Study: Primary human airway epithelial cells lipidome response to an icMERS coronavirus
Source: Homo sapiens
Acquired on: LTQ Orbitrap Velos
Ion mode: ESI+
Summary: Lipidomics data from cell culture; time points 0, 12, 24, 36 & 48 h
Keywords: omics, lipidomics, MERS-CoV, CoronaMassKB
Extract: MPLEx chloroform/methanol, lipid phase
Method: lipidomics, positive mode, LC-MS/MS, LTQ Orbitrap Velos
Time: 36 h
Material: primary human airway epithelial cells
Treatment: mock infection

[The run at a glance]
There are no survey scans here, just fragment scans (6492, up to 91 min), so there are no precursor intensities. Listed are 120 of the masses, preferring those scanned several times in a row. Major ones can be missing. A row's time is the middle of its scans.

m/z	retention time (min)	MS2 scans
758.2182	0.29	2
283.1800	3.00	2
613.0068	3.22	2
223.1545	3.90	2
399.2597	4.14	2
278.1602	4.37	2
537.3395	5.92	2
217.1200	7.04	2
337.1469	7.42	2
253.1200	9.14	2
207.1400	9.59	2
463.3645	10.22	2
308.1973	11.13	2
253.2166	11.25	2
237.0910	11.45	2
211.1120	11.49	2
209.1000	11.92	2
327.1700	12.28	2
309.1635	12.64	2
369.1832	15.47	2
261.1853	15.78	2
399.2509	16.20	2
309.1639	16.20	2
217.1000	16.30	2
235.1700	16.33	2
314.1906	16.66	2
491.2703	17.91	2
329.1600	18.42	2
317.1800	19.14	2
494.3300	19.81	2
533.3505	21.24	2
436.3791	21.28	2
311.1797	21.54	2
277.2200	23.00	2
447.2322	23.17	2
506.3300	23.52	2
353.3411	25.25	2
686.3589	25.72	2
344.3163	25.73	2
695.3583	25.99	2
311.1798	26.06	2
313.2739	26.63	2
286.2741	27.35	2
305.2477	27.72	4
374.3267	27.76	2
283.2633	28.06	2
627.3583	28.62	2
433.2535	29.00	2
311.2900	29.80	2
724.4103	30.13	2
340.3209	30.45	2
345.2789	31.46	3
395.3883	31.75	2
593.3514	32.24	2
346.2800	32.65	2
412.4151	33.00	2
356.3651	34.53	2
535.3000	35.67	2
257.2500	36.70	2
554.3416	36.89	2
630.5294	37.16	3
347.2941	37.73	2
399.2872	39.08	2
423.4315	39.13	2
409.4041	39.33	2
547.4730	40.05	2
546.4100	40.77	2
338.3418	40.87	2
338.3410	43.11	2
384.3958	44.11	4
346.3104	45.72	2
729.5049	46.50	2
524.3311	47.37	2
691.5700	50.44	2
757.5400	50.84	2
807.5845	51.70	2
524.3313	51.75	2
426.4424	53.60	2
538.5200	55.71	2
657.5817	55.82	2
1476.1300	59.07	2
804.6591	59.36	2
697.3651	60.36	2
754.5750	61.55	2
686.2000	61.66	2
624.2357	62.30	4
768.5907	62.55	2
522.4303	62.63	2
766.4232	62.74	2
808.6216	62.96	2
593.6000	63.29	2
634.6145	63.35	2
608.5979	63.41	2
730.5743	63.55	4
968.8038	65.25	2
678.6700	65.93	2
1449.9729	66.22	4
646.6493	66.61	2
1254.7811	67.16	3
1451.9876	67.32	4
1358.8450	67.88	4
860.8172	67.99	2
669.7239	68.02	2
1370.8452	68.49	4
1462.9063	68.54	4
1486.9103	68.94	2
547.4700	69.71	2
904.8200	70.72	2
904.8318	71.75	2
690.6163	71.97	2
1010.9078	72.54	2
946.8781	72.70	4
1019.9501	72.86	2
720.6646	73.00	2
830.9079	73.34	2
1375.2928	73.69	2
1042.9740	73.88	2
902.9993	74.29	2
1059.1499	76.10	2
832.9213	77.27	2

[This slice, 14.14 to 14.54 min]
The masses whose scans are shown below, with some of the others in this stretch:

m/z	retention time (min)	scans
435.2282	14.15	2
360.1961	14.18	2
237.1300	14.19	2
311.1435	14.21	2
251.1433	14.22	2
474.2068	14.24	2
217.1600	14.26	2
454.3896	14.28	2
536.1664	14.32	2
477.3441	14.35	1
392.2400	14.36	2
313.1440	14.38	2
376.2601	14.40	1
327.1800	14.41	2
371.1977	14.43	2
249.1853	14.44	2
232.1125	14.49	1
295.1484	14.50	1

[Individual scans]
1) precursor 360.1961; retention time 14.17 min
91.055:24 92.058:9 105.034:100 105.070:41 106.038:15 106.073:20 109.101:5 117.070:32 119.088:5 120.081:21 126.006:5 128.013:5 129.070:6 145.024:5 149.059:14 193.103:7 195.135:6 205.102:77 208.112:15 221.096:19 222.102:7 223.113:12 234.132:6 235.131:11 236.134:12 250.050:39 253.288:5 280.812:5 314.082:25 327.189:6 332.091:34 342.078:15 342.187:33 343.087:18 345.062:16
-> Losses from the precursor: H2O to 342.187. Tentative composition C24H26NO2+. This scan alone may not settle the call.

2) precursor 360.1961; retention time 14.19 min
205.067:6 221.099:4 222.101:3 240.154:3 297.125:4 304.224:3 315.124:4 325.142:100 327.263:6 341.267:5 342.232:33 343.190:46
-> Tentative composition C24H26NO2+. This scan alone may not settle the call. Some main peaks are unassigned, so the spectrum may be mixed.

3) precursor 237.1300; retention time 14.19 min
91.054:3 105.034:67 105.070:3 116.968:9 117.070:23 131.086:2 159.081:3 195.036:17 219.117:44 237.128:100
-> Fragments: 219.117 C17H15+, 105.034 C7H5O+. Ion C17H17O+, likely [M+H]+ of C17H16O; structure open.

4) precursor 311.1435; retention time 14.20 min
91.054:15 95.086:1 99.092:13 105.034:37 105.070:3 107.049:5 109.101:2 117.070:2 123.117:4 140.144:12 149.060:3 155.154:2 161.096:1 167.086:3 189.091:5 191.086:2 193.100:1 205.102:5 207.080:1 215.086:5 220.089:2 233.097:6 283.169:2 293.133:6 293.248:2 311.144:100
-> Losses from the precursor: H2O to 293.133, C6H6 to 233.097. Ion C23H19O+, likely [M+H]+ of C23H18O; structure open.

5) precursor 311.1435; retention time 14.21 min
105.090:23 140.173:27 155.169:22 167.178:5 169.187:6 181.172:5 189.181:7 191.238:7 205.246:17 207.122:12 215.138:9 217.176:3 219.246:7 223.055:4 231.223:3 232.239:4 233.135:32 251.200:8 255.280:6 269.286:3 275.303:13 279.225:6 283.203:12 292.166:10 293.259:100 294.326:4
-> Ion formula C23H19O+; adduct and structure open. This scan alone may not settle the call. Some main peaks are unassigned, so the spectrum may be mixed.

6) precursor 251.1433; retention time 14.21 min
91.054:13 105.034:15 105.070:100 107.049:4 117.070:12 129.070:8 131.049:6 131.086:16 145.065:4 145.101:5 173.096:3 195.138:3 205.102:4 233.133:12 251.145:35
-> Peaks explained: 233.133 C18H17+, 131.086 C10H11+, 117.070 C9H9+, 105.070 C8H9+, 105.034 C7H5O+, 91.054 C7H7+. Ion formula C18H19O+; adduct and structure open.
Ranked candidates for C18H18O [M+H]+: 1,5-diphenylhex-1-en-3-one, CC(CC(=O)C=Cc1ccccc1)c1ccccc1, p=13%; 1-(7-bicyclo[4.2.0]octa-1,3,5-trienyl)-3-phenylbutan-2-one, CC(C(=O)CC1Cc2ccccc21)c1ccccc1, p=6%; none of these, p=81%

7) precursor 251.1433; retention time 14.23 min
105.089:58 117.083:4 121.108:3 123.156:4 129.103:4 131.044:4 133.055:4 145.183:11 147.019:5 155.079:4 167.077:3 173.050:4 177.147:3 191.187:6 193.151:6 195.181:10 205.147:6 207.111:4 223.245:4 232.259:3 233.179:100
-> Ion formula C18H19O+; adduct and structure open. This scan alone may not settle the call. Some main peaks are unassigned, so the spectrum may be mixed.

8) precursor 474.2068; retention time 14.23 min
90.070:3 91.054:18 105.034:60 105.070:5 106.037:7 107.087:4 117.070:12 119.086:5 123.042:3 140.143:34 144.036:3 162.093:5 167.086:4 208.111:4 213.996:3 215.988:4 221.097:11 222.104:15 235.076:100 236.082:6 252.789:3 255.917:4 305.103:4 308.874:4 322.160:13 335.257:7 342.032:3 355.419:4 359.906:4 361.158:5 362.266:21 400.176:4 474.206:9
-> Tentative formulas, best first: C32H28NO3+ 0.61. The first would be C32H27NO3 as [M+H]+. Under C32H28NO3+: fragment formulas: 235.076 C16H11O2+, 105.034 C7H5O+, 91.054 C7H7+. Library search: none.

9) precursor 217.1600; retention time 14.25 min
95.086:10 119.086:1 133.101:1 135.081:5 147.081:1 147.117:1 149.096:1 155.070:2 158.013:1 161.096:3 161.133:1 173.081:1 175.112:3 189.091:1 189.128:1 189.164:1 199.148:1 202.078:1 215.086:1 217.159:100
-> Fragment formulas: 175.112 C12H15O+, 135.081 C9H11O+, 95.086 C7H11+. Ion C15H21O+, likely [M+H]+ of C15H20O; structure open.

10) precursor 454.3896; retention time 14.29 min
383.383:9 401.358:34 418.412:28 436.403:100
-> Tentative composition C27H52NO4+. This scan alone may not settle the call. Some main peaks are unassigned, so the spectrum may be mixed.

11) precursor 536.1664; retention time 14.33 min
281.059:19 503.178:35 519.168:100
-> Likely siloxane background ion. This scan alone may not settle the call.

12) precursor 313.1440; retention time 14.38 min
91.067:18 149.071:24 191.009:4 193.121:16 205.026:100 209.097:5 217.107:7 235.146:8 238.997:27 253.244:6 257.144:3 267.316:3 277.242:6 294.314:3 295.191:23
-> Ion formula C19H21O4+; adduct and structure open. This scan alone may not settle the call. Some main peaks are unassigned, so the spectrum may be mixed.

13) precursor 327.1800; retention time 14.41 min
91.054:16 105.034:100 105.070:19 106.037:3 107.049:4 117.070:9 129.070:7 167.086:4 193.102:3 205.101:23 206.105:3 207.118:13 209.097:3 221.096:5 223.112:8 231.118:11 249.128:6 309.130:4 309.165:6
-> Fragments with one fitting formula: 117.070 C9H9+, 105.070 C8H9+, 91.054 C7H7+. Possible markers: 91.054 (benzyl or tropylium). Tentative formulas, best first: C17H27O6+ 0.33. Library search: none.

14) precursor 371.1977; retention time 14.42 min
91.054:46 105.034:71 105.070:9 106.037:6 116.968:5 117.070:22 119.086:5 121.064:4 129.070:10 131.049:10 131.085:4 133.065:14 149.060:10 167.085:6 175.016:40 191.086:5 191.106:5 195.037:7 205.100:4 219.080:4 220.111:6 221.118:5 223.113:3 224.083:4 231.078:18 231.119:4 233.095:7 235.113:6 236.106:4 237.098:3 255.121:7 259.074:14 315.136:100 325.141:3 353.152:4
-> Losses from the precursor: C4H8 to 315.136. Tentative formulas, best first: C19H32O5P+ 0.52. Under C19H32O5P+: assigned product ions: 315.136 C15H24O5P+, 105.034 C7H5O+. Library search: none.

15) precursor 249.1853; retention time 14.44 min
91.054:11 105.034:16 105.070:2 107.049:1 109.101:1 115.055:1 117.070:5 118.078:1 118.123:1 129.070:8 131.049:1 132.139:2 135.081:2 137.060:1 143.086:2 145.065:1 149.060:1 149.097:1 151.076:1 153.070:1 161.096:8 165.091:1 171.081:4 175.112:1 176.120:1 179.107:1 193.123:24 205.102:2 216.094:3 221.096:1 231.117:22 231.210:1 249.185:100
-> Losses from the precursor: C4H8 to 193.123. Fragment formulas: 193.123 C12H17O2+, 161.096 C11H13O+, 129.070 C10H9+, 117.070 C9H9+, 105.034 C7H5O+, 91.054 C7H7+. Ion C16H25O2+, likely [M+H]+ of C16H24O2; structure open.

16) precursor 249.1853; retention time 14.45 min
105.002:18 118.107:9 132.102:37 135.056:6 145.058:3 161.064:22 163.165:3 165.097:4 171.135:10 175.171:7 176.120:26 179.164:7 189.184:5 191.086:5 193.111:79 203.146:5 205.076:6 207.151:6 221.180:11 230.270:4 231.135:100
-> Ion formula C16H25O2+; adduct and structure open. This scan alone may not settle the call. Some main peaks are unassigned, so the spectrum may be mixed.

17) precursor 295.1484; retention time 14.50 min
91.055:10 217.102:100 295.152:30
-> Assigned ions: 217.102 C17H13+, 91.055 C7H7+. Tentative composition C23H19+.

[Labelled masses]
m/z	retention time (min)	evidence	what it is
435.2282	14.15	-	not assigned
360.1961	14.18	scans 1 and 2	tentatively C24H26NO2+
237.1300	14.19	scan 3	probably C17H16O [M+H]+
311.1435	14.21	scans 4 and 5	probably C23H18O [M+H]+
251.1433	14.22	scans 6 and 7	C18H19O+
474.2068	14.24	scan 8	not assigned
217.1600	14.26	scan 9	probably C15H20O [M+H]+
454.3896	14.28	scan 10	tentatively C27H52NO4+ (the spectrum may be mixed)
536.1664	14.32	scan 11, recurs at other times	probably a siloxane background ion (perhaps background, or a peak's tail)
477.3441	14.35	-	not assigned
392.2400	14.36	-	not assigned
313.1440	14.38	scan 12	probably C19H21O4+ (the spectrum may be mixed)
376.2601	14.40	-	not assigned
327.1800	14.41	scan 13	not assigned
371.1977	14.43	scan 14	not assigned
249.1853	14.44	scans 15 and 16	probably C16H24O2 [M+H]+
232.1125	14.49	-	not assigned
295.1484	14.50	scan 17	tentatively C23H19+